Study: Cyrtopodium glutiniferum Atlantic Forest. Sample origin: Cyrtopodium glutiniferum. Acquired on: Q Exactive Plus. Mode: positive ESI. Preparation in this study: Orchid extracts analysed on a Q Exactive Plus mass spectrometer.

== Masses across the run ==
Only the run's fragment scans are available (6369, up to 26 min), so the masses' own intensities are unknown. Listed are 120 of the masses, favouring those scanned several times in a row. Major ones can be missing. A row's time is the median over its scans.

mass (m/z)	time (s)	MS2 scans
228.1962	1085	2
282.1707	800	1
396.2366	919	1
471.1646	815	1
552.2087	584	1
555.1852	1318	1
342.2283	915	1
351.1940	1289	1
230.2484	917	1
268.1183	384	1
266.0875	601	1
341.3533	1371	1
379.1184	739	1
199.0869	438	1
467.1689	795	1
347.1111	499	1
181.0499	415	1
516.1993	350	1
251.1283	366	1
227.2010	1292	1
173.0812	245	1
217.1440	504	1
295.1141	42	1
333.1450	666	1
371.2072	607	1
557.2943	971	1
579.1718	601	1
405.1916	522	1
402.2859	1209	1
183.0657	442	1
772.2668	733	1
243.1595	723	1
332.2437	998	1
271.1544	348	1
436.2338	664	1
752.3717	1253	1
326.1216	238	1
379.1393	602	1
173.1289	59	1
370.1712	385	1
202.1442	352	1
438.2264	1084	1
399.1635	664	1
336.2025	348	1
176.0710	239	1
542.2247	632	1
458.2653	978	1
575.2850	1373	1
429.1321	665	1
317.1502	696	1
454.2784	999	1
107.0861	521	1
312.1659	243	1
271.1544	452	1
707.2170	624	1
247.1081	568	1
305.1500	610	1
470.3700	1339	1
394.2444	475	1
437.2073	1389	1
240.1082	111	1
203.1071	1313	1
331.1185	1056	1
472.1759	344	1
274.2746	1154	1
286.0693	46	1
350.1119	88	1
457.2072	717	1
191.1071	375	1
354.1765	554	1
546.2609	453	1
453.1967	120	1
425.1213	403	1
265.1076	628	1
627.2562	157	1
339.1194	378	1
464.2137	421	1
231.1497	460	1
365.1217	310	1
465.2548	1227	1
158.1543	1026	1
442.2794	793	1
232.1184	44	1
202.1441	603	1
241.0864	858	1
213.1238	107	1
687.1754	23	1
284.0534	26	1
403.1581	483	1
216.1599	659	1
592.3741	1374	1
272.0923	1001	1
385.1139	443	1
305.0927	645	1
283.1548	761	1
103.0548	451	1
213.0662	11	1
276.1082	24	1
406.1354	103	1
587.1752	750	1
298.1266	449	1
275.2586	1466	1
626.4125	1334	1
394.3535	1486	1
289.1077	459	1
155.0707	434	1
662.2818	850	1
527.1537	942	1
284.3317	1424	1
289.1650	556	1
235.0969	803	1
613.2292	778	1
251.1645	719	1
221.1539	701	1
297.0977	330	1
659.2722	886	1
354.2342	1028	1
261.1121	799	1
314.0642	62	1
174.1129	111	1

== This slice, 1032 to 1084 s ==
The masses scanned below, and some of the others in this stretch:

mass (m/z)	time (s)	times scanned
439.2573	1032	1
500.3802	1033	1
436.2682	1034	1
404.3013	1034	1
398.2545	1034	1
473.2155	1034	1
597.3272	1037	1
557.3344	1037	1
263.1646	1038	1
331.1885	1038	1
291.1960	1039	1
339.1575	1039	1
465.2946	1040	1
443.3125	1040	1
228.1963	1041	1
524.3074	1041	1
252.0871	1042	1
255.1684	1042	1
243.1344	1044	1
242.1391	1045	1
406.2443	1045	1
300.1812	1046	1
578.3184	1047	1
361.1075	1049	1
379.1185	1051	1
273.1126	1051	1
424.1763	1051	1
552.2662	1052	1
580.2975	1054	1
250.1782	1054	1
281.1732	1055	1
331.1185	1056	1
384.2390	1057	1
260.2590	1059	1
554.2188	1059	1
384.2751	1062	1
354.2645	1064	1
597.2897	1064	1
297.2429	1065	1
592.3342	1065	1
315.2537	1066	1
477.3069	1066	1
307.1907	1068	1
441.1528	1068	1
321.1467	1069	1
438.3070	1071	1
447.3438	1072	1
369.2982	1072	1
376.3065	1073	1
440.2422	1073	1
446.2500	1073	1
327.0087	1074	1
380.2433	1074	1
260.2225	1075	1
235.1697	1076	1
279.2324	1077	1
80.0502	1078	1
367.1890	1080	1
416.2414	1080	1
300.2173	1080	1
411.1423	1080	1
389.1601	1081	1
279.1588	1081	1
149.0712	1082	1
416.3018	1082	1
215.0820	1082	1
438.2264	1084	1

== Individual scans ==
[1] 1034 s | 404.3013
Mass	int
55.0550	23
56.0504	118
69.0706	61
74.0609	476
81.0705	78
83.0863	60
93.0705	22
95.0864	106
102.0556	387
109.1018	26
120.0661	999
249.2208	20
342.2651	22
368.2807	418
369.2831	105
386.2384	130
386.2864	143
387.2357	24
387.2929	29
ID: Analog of 3-hydroxytetradecanoyl homoserine (CCCCCCCCCCCC(O)CC(=O)NC(CCO)C(=O)O); mass difference +58.0419, +C3H6O. Ion C21H42NO6+, neutral C21H41NO6. The scaffold is a hypothesis.
Fragment ions:
- m/z 55.0550 C4H7+
- m/z 56.0504 C3H6N+
- m/z 69.0706 C5H9+
- m/z 74.0609 C3H8NO+
- m/z 81.0705 C6H9+
- m/z 83.0863 C6H11+
- m/z 93.0705 C7H9+
- m/z 95.0864 C7H11+
- m/z 102.0556 C4H8NO2+
- m/z 109.1018 C8H13+
- m/z 120.0661 C4H10NO3+
- m/z 368.2807 C21H38NO4+ (2 H2O lost)

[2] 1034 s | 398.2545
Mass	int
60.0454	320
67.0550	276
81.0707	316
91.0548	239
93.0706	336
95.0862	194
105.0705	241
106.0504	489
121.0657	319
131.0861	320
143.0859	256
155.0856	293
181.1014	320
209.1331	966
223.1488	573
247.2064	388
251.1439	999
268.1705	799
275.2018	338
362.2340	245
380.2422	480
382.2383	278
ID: Best ion formula, uncertain: C21H36NO6+.
Fragment ions:
- m/z 60.0454 C2H6NO+
- m/z 67.0550 C5H7+
- m/z 81.0707 C6H9+
- m/z 91.0548 C7H7+
- m/z 93.0706 C7H9+
- m/z 95.0862 C7H11+
- m/z 105.0705 C8H9+
- m/z 106.0504 C3H8NO3+
- m/z 121.0657 C8H9O+
- m/z 131.0861 C10H11+
- m/z 143.0859 C11H11+
- m/z 155.0856 C12H11+
- m/z 181.1014 C14H13+
- m/z 209.1331 C16H17+
- m/z 247.2064 C17H27O+ (C4H9NO5 lost)
- m/z 251.1439 C18H19O+
- m/z 268.1705 C18H22NO+
- m/z 275.2018 C18H27O2+ (C3H9NO4 lost)
- m/z 362.2340 C21H32NO4+ (2 H2O lost)

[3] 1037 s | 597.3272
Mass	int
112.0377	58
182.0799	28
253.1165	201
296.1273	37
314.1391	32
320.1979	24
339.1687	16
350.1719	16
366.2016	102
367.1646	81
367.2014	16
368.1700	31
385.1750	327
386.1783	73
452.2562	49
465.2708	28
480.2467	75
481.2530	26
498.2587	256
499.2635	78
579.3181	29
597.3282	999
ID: C30H46N4NaO7+; most likely C30H46N4O7 as [M+Na]+. No structure assigned.
Fragment ions:
- m/z 112.0377 C3H7NNaO2+
- m/z 182.0799 C7H13NNaO3+
- m/z 296.1273 C16H19NNaO3+
- m/z 320.1979 C17H26N3O3+
- m/z 339.1687 C15H23N4O5+
- m/z 366.2016 C16H29N3NaO5+
- m/z 367.1646 C19H24N2NaO4+
- m/z 367.2014 C20H28N2NaO3+
- m/z 452.2562 C26H34N3O4+
- m/z 465.2708 C21H38N4NaO6+ (C9H8O lost)
- m/z 498.2587 C25H37N3NaO6+ (C5H9NO lost)
- m/z 579.3181 C30H44N4NaO6+ (H2O lost)
- m/z 597.3282 C30H46N4NaO7+ (precursor)

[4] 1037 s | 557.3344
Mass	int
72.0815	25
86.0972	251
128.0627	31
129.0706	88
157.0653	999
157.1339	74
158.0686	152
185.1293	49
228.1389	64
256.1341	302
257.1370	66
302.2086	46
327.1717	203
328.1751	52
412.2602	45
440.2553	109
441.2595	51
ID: C30H45N4O6+; most likely C30H44N4O6 as [M+H]+. No structure assigned. Likely class: Carboxylic acids and derivatives.
Fragment ions:
- m/z 86.0972 C5H12N+
- m/z 129.0706 C10H9+
- m/z 157.0653 C11H9O+
- m/z 157.1339 C8H17N2O+
- m/z 185.1293 C9H17N2O2+
- m/z 228.1389 C15H18NO+
- m/z 256.1341 C16H18NO2+
- m/z 302.2086 C14H28N3O4+
- m/z 327.1717 C19H23N2O3+

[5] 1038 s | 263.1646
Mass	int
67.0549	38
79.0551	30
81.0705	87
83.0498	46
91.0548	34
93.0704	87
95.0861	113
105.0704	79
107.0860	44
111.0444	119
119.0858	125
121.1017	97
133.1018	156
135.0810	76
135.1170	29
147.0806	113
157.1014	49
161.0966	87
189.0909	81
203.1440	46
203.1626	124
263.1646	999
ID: Ion formula C16H23O3+; adduct and structure open.
Candidates, with the chance of each:
- 0.16 CC1CCCC=CC2CC(O)CC2C(O)C=CC(=O)O1 as [M+H-H2O]+
- 0.04 C=C1CCCC2(C)CC3(OC)OC(=O)C(C)=C3CC12 as [M+H]+
- 0.80 none of these
Fragment ions:
- m/z 67.0549 C5H7+ (C11H16O3 lost)
- m/z 79.0551 C6H7+ (C10H16O3 lost)
- m/z 81.0705 C6H9+ (C10H14O3 lost)
- m/z 83.0498 C5H7O+ (C11H16O2 lost)
- m/z 91.0548 C7H7+ (C9H16O3 lost)
- m/z 93.0704 C7H9+ (C9H14O3 lost)
- m/z 95.0861 C7H11+ (C9H12O3 lost)
- m/z 105.0704 C8H9+ (C8H14O3 lost)
- m/z 107.0860 C8H11+ (C8H12O3 lost)
- m/z 111.0444 C6H7O2+ (C10H16O lost)
- m/z 119.0858 C9H11+ (C7H12O3 lost)
- m/z 121.1017 C9H13+ (C7H10O3 lost)
- m/z 133.1018 C10H13+ (C6H10O3 lost)
- m/z 135.0810 C9H11O+ (C7H12O2 lost)
- m/z 135.1170 C10H15+ (C6H8O3 lost)
- m/z 147.0806 C10H11O+ (C6H12O2 lost)
- m/z 157.1014 C12H13+ (C4H10O3 lost)
- m/z 161.0966 C11H13O+ (C5H10O2 lost)
- m/z 203.1440 C14H19O+ (C2H4O2 lost)
- m/z 263.1646 C16H23O3+ (precursor)

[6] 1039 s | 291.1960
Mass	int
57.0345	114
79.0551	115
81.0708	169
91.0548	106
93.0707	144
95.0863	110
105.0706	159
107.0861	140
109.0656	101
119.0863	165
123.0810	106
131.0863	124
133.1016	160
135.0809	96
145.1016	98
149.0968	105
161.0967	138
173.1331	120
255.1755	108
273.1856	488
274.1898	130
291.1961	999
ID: Level 3: related to the [M+H]+ ion of 8-[3-oxo-2-[(E)-pent-2-enyl]cyclopenten-1-yl]octanoic acid, CCC=CCC1=C(CCCCCCCC(=O)O)CCC1=O, with -H2 (-2.0157 Da). That gives C18H26O3 ([M+H]+). Probably two fewer hydrogens (one more ring or double bond); the site is not known. The formula is firmer than the structure.
Fragment ions:
- m/z 79.0551 C6H7+
- m/z 81.0708 C6H9+
- m/z 91.0548 C7H7+
- m/z 93.0707 C7H9+ (C11H18O3 lost)
- m/z 95.0863 C7H11+ (C11H16O3 lost)
- m/z 105.0706 C8H9+ (C10H18O3 lost)
- m/z 107.0861 C8H11+ (C10H16O3 lost)
- m/z 109.0656 C7H9O+ (C11H18O2 lost)
- m/z 119.0863 C9H11+ (C9H16O3 lost)
- m/z 123.0810 C8H11O+ (C10H16O2 lost)
- m/z 131.0863 C10H11+ (C8H16O3 lost)
- m/z 133.1016 C10H13+ (C8H14O3 lost)
- m/z 135.0809 C9H11O+ (C9H16O2 lost)
- m/z 145.1016 C11H13+ (C7H14O3 lost)
- m/z 149.0968 C10H13O+ (C8H14O2 lost)
- m/z 161.0967 C11H13O+ (C7H14O2 lost)
- m/z 173.1331 C13H17+ (C5H10O3 lost)
- m/z 255.1755 C18H23O+ (2 H2O lost)
- m/z 273.1856 C18H25O2+ (H2O lost)
- m/z 291.1961 C18H27O3+ (precursor)

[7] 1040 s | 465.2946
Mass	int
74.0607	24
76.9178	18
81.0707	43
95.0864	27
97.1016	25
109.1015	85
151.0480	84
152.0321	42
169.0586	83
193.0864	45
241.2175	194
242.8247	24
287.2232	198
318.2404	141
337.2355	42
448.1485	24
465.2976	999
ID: C23H42N2NaO6+; most likely C23H42N2O6 as [M+Na]+. No structure assigned. Likely class: Carboxylic acids and derivatives.
Fragment ions:
- m/z 74.0607 C3H8NO+
- m/z 81.0707 C6H9+
- m/z 95.0864 C7H11+
- m/z 97.1016 C7H13+
- m/z 109.1015 C8H13+
- m/z 151.0480 C5H8N2NaO2+
- m/z 152.0321 C5H7NNaO3+
- m/z 169.0586 C5H10N2NaO3+
- m/z 193.0864 C11H13O3+
- m/z 241.2175 C15H29O2+
- m/z 287.2232 C16H31O4+ (C7H11N2NaO2 lost)
- m/z 337.2355 C15H33N2O6+ (C8H9Na lost)
- m/z 465.2976 C23H42N2NaO6+ (precursor)

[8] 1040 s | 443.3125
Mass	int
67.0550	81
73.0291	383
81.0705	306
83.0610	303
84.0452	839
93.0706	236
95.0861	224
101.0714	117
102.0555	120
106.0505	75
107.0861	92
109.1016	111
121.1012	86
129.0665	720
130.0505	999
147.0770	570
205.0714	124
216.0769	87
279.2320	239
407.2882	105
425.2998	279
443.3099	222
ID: Comes out with scan 7, and the two masses fit one molecule, C23H42N2O6, as [M+Na]+ there and [M+H]+ here. The ion is then C23H43N2O6+.
Fragment ions:
- m/z 67.0550 C5H7+
- m/z 73.0291 C3H5O2+
- m/z 81.0705 C6H9+
- m/z 83.0610 C4H7N2+
- m/z 84.0452 C4H6NO+
- m/z 93.0706 C7H9+
- m/z 95.0861 C7H11+
- m/z 101.0714 C4H9N2O+
- m/z 102.0555 C4H8NO2+
- m/z 106.0505 C3H8NO3+
- m/z 107.0861 C8H11+
- m/z 109.1016 C8H13+
- m/z 121.1012 C9H13+
- m/z 129.0665 C5H9N2O2+
- m/z 130.0505 C5H8NO3+
- m/z 147.0770 C5H11N2O3+
- m/z 205.0714 C8H13O6+
- m/z 443.3099 C23H43N2O6+ (precursor)

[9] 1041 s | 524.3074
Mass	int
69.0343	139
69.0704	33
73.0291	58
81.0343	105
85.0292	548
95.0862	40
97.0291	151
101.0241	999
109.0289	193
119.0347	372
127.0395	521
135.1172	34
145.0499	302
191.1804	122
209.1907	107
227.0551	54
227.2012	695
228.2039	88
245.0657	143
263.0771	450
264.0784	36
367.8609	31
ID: C24H46NO11+; most likely C24H42O11 as [M+NH4]+. No structure assigned. Likely class: Saccharolipids.
Fragment ions:
- m/z 69.0343 C4H5O+
- m/z 73.0291 C3H5O2+
- m/z 81.0343 C5H5O+
- m/z 85.0292 C4H5O2+
- m/z 95.0862 C7H11+
- m/z 97.0291 C5H5O2+
- m/z 101.0241 C4H5O3+
- m/z 109.0289 C6H5O2+
- m/z 119.0347 C4H7O4+
- m/z 127.0395 C6H7O3+
- m/z 145.0499 C6H9O4+
- m/z 191.1804 C14H23+
- m/z 209.1907 C14H25O+
- m/z 227.2012 C14H27O2+
- m/z 263.0771 C10H15O8+

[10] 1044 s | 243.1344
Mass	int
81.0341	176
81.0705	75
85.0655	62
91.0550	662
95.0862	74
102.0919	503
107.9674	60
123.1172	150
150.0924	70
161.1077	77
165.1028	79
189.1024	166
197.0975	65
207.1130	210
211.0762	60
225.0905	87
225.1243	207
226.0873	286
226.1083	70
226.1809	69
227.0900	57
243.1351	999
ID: Ion formula C11H19N2O4+; adduct and structure open.
Fragment ions:
- m/z 81.0341 C5H5O+ (C6H14N2O3 lost)
- m/z 81.0705 C6H9+ (C5H10N2O4 lost)
- m/z 85.0655 C5H9O+ (C6H10N2O3 lost)
- m/z 91.0550 C7H7+ (C4H12N2O4 lost)
- m/z 95.0862 C7H11+ (C4H8N2O4 lost)
- m/z 102.0919 C5H12NO+ (C6H7NO3 lost)
- m/z 123.1172 C9H15+ (C2H4N2O4 lost)
- m/z 150.0924 C9H12NO+ (C2H7NO3 lost)
- m/z 161.1077 C10H13N2+
- m/z 165.1028 C9H13N2O+ (C2H6O3 lost)
- m/z 189.1024 C11H13N2O+ (3 H2O lost)
- m/z 207.1130 C11H15N2O2+ (2 H2O lost)
- m/z 225.1243 C11H17N2O3+ (H2O lost)
- m/z 226.1083 C11H16NO4+ (NH3 lost)
- m/z 243.1351 C11H19N2O4+ (precursor)

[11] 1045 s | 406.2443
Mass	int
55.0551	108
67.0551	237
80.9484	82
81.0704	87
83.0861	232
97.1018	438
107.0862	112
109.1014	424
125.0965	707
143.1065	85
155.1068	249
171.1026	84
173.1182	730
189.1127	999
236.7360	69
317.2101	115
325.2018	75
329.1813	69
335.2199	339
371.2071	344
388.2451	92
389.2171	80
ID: C19H36NO8+; most likely C19H32O8 as [M+NH4]+. No structure assigned.
Candidates for C19H32O8 [M+NH4]+, with the chance of each:
- 0.20 9-(8-carboxyoctanoyloxymethoxy)-9-oxononanoic acid, O=C(O)CCCCCCCC(=O)OCOC(=O)CCCCCCCC(=O)O
- 0.03 O=C(O)CCCCCCCC(=O)OC(CCCCCCCC(=O)O)C(=O)O (in silico)
- 0.77 none of these
Fragment ions:
- m/z 55.0551 C4H7+
- m/z 67.0551 C5H7+
- m/z 81.0704 C6H9+
- m/z 83.0861 C6H11+
- m/z 97.1018 C7H13+
- m/z 107.0862 C8H11+
- m/z 109.1014 C8H13+
- m/z 125.0965 C8H13O+
- m/z 143.1065 C8H15O2+
- m/z 155.1068 C9H15O2+
- m/z 171.1026 C9H15O3+
- m/z 173.1182 C9H17O3+
- m/z 189.1127 C9H17O4+
- m/z 325.2018 C18H29O5+

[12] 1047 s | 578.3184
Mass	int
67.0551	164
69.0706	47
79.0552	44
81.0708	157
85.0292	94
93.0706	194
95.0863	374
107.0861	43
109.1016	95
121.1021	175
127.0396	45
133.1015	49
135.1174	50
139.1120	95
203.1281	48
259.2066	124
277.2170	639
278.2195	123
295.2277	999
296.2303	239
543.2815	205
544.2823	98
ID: C27H48NO12+; most likely C27H44O12 as [M+NH4]+. No structure assigned.
Fragment ions:
- m/z 67.0551 C5H7+
- m/z 69.0706 C5H9+
- m/z 79.0552 C6H7+
- m/z 81.0708 C6H9+
- m/z 85.0292 C4H5O2+
- m/z 93.0706 C7H9+
- m/z 95.0863 C7H11+
- m/z 107.0861 C8H11+
- m/z 109.1016 C8H13+
- m/z 121.1021 C9H13+
- m/z 127.0396 C6H7O3+
- m/z 133.1015 C10H13+
- m/z 135.1174 C10H15+
- m/z 139.1120 C9H15O+
- m/z 203.1281 C10H19O4+
- m/z 259.2066 C18H27O+
- m/z 277.2170 C18H29O2+
- m/z 295.2277 C18H31O3+
- m/z 543.2815 C27H43O11+ (H2O + NH3 lost)

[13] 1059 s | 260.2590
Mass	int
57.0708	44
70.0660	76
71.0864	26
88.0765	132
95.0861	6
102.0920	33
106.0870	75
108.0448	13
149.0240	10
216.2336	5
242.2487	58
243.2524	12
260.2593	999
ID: Ion formula C15H34NO2+; adduct and structure open. Likely class: Fatty Acyls.
Fragment ions:
- m/z 57.0708 C4H9+
- m/z 71.0864 C5H11+ (C10H23NO2 lost)
- m/z 95.0861 C7H11+
- m/z 216.2336 C13H30NO+ (C2H4O lost)
- m/z 242.2487 C15H32NO+ (H2O lost)
- m/z 260.2593 C15H34NO2+ (precursor)

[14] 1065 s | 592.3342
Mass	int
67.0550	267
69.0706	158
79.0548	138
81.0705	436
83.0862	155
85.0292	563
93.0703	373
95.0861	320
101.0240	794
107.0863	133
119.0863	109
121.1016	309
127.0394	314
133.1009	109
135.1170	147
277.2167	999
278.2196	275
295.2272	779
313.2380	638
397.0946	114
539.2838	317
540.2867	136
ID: C28H50NO12+; most likely C28H46O12 as [M+NH4]+. No structure assigned.
Fragment ions:
- m/z 67.0550 C5H7+
- m/z 69.0706 C5H9+
- m/z 79.0548 C6H7+
- m/z 81.0705 C6H9+
- m/z 83.0862 C6H11+
- m/z 85.0292 C4H5O2+
- m/z 93.0703 C7H9+
- m/z 95.0861 C7H11+
- m/z 101.0240 C4H5O3+
- m/z 107.0863 C8H11+
- m/z 119.0863 C9H11+
- m/z 121.1016 C9H13+
- m/z 127.0394 C6H7O3+
- m/z 135.1170 C10H15+
- m/z 313.2380 C18H33O4+

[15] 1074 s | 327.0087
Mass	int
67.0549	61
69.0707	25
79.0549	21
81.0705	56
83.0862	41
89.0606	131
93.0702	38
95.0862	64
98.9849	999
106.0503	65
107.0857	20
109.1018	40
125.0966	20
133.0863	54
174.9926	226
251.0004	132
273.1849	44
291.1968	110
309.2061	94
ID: Best ion formula, uncertain: C9H19Cl3O4P+.

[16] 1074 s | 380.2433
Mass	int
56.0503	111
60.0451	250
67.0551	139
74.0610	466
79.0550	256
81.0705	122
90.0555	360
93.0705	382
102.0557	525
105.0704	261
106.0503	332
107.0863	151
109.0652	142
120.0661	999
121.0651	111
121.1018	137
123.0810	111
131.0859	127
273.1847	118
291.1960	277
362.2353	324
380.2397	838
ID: Low-mass fragments fit 131.0859 C10H11+, 123.0810 C8H11O+, 121.1018 C9H13+, 121.0651 C8H9O+, 120.0661 C4H10NO3+, 109.0652 C7H9O+, 107.0863 C8H11+, 106.0503 C3H8NO3+, 105.0704 C8H9+, 102.0557 C4H8NO2+, 93.0705 C7H9+, 90.0555 C3H8NO2+, 81.0705 C6H9+, 79.0550 C6H7+, 60.0451 C2H6NO+.

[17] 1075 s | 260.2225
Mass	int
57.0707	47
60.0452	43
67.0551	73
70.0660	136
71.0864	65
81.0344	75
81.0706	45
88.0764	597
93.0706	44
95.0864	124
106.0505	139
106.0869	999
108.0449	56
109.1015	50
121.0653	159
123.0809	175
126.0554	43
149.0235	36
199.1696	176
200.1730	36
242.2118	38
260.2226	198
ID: [M+H]+ of C14H29NO3, probably N,N-bis(2-hydroxyethyl)decanamide, CCCCCCCCCC(=O)N(CCO)CCO. Likely class: Fatty Acyls.
Candidates for C14H29NO3 [M+H]+, with the chance of each:
- 0.73 N,N-bis(2-hydroxyethyl)decanamide, CCCCCCCCCC(=O)N(CCO)CCO
- 0.27 none of these
Fragment ions:
- m/z 57.0707 C4H9+ (*CCCC)
- m/z 60.0452 C2H6NO+
- m/z 67.0551 C5H7+
- m/z 70.0660 C4H8N+ (C10H22O3 lost)
- m/z 71.0864 C5H11+ (*CCCCC)
- m/z 81.0344 C5H5O+
- m/z 81.0706 C6H9+
- m/z 88.0764 C4H10NO+ (C10H20O2 lost)
- m/z 93.0706 C7H9+
- m/z 95.0864 C7H11+
- m/z 106.0505 C3H8NO3+ (C11H22 lost)
- m/z 106.0869 C4H12NO2+ (*N(CCO)CCO)
- m/z 109.1015 C8H13+
- m/z 121.0653 C8H9O+
- m/z 123.0809 C8H11O+
- m/z 199.1696 C12H23O2+ (C2H7NO lost)
- m/z 260.2226 C14H30NO3+ (precursor)

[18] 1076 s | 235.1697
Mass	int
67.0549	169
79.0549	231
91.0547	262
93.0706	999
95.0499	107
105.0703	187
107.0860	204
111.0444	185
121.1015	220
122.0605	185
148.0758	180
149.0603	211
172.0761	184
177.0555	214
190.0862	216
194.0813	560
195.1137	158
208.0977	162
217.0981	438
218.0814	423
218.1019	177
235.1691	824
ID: Ion formula C15H23O2+; adduct and structure open.

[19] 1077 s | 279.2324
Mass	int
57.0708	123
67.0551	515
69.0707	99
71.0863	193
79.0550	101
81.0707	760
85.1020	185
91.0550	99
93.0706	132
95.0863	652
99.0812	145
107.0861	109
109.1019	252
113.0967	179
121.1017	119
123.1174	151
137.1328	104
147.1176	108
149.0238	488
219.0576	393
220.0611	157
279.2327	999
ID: Tentatively the lipid FA 18:2;O (C18H32O3, [M+H-H2O]+).
Fragment ions:
- m/z 57.0708 C4H9+
- m/z 67.0551 C5H7+
- m/z 69.0707 C5H9+
- m/z 71.0863 C5H11+
- m/z 79.0550 C6H7+
- m/z 81.0707 C6H9+ (C12H22O2 lost)
- m/z 85.1020 C6H13+ (C12H18O2 lost)
- m/z 91.0550 C7H7+ (C11H24O2 lost)
- m/z 93.0706 C7H9+ (C11H22O2 lost)
- m/z 95.0863 C7H11+ (C11H20O2 lost)
- m/z 99.0812 C6H11O+ (C12H20O lost)
- m/z 107.0861 C8H11+ (C10H20O2 lost)
- m/z 109.1019 C8H13+ (C10H18O2 lost)
- m/z 113.0967 C7H13O+ (C11H18O lost)
- m/z 121.1017 C9H13+ (C9H18O2 lost)
- m/z 123.1174 C9H15+ (C9H16O2 lost)
- m/z 137.1328 C10H17+ (C8H14O2 lost)
- m/z 147.1176 C11H15+ (C7H16O2 lost)
- m/z 279.2327 C18H31O2+ (precursor)

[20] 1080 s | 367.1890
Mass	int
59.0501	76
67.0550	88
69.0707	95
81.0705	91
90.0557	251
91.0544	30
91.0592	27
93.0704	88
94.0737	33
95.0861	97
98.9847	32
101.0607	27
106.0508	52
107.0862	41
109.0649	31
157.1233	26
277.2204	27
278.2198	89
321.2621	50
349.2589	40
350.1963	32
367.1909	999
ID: C18H32KO5+; most likely C18H32O5 as [M+K]+. No structure assigned. Another ion of the same compound would help confirm this.
Fragment ions:
- m/z 59.0501 C3H7O+
- m/z 67.0550 C5H7+
- m/z 69.0707 C5H9+
- m/z 81.0705 C6H9+
- m/z 91.0544 C7H7+
- m/z 93.0704 C7H9+
- m/z 95.0861 C7H11+
- m/z 98.9847 C2H4KO2+
- m/z 101.0607 C5H9O2+
- m/z 107.0862 C8H11+
- m/z 109.0649 C7H9O+
- m/z 157.1233 C9H17O2+
- m/z 367.1909 C18H32KO5+ (precursor)

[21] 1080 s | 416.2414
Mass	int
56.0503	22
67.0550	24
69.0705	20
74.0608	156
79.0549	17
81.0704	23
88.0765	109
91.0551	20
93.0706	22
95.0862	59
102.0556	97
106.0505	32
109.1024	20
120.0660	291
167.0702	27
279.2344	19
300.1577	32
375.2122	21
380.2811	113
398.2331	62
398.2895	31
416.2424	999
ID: C22H35NNaO5+; most likely C22H35NO5 as [M+Na]+. No structure assigned. Another ion of the same compound would help confirm this.
Fragment ions:
- m/z 56.0503 C3H6N+
- m/z 67.0550 C5H7+
- m/z 69.0705 C5H9+
- m/z 74.0608 C3H8NO+
- m/z 79.0549 C6H7+
- m/z 81.0704 C6H9+
- m/z 88.0765 C4H10NO+
- m/z 91.0551 C7H7+
- m/z 93.0706 C7H9+
- m/z 95.0862 C7H11+
- m/z 102.0556 C4H8NO2+
- m/z 106.0505 C3H8NO3+
- m/z 109.1024 C8H13+
- m/z 120.0660 C4H10NO3+
- m/z 167.0702 C9H11O3+
- m/z 300.1577 C16H23NNaO3+ (C6H12O2 lost)
- m/z 398.2331 C22H33NNaO4+ (H2O lost)
- m/z 416.2424 C22H35NNaO5+ (precursor)

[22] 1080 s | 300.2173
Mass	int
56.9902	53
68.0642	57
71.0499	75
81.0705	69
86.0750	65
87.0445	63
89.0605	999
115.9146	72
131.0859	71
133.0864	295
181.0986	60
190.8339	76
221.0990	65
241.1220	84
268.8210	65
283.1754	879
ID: Best ion formula, uncertain: C16H30NO4+. This spectrum alone may not be enough to confirm it.
Fragment ions:
- m/z 71.0499 C4H7O+
- m/z 81.0705 C6H9+
- m/z 87.0445 C4H7O2+
- m/z 131.0859 C10H11+

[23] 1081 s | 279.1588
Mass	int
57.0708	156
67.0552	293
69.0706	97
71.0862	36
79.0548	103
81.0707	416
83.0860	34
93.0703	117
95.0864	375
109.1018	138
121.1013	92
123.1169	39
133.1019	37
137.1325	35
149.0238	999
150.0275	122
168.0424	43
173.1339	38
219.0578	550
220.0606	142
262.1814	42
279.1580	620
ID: Low-mass fragments fit 149.0238 C8H5O3+, 109.1018 C8H13+, 95.0864 C7H11+, 93.0703 C7H9+, 81.0707 C6H9+, 79.0548 C6H7+, 69.0706 C5H9+.

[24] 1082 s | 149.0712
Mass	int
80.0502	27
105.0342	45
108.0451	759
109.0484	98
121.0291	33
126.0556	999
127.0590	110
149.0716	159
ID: Best ion formula, uncertain: C8H9N2O+. Some main peaks are unassigned, so the spectrum may be mixed.

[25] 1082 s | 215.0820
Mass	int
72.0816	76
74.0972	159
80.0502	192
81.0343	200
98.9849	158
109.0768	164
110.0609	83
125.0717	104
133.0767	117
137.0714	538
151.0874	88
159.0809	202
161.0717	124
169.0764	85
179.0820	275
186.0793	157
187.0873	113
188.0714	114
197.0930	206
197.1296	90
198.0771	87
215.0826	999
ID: Ion formula C12H11N2O2+; adduct and structure open.

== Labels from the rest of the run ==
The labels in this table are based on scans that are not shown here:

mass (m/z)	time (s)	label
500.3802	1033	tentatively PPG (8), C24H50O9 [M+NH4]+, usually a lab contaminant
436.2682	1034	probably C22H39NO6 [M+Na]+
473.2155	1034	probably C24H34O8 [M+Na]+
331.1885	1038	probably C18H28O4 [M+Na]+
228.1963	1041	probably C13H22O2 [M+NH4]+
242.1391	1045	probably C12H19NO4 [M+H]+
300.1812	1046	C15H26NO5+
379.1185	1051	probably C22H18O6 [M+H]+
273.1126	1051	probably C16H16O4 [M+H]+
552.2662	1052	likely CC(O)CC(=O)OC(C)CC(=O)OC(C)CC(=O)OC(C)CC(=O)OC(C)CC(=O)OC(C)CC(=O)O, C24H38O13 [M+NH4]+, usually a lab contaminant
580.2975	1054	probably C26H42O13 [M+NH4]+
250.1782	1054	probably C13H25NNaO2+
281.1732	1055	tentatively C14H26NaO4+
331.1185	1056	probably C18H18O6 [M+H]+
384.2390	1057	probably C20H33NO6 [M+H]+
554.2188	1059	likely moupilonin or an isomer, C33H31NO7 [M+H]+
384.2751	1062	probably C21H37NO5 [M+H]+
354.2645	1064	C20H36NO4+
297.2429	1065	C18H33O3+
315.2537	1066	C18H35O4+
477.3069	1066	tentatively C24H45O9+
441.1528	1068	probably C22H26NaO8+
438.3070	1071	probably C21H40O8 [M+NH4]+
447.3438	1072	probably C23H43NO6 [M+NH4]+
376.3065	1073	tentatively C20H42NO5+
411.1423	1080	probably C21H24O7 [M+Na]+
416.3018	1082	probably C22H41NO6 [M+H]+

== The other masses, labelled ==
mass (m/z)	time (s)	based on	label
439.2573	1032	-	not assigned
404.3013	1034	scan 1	C21H42NO6+
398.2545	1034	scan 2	tentatively C21H36NO6+
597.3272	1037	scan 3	probably C30H46N4O7 [M+Na]+
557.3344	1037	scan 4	probably C30H44N4O6 [M+H]+
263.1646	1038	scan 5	C16H23O3+
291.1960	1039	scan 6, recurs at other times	probably C18H26O3 [M+H]+ (perhaps background, or a peak's tail)
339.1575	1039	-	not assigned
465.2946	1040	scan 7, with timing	probably [M+Na]+ of the molecule that gives 443.3125 (C23H42N2O6)
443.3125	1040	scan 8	probably C23H42N2O6 [M+H]+
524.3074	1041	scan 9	probably C24H42O11 [M+NH4]+
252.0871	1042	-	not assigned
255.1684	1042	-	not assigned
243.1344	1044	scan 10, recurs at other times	C11H19N2O4+ (perhaps background, or a peak's tail)
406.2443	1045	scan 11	probably C19H32O8 [M+NH4]+
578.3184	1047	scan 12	probably C27H44O12 [M+NH4]+
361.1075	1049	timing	probably [M+H-H2O]+ of the molecule that gives 379.1185 (C22H18O6)
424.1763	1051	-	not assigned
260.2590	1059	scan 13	C15H34NO2+
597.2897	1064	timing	probably [M+Na]+ of the molecule that gives 592.3342 (C28H46O12)
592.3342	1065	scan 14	probably C28H46O12 [M+NH4]+
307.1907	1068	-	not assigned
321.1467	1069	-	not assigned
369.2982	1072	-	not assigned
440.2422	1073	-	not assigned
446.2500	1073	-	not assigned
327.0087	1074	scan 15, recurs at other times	tentatively C9H19Cl3O4P+ (perhaps background, or a peak's tail)
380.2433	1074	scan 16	not assigned
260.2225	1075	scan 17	likely N,N-bis(2-hydroxyethyl)decanamide, C14H29NO3 [M+H]+, usually a lab contaminant
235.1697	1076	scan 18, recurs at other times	probably C15H23O2+ (perhaps background, or a peak's tail)
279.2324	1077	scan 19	tentatively FA 18:2;O, C18H32O3 [M+H-H2O]+
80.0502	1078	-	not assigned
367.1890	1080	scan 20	probably C18H32O5 [M+K]+
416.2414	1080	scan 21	probably C22H35NO5 [M+Na]+
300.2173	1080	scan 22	tentatively C16H30NO4+
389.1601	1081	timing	probably [M+H]+ of the molecule that gives 411.1423 (C21H24O7)
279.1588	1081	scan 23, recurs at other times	not assigned (perhaps background, or a peak's tail)
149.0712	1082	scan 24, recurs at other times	tentatively C8H9N2O+ (the spectrum may be mixed) (perhaps background, or a peak's tail)
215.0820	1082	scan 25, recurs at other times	probably C12H11N2O2+ (perhaps background, or a peak's tail)
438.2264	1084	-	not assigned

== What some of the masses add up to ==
- At 1040 s, 2 masses probably come from one molecule, C23H42N2O6: 443.3125 [M+H]+ and 465.2946 [M+Na]+.
- At 1051 s, 2 masses probably come from one molecule, C22H18O6: 379.1185 [M+H]+ and 361.1075 [M+H-H2O]+.
- At 1065 s, 2 masses probably come from one molecule, C28H46O12: 592.3342 [M+NH4]+ and 597.2897 [M+Na]+.
- At 1080 s, 2 masses probably come from one molecule, C21H24O7: 411.1423 [M+Na]+ and 389.1601 [M+H]+.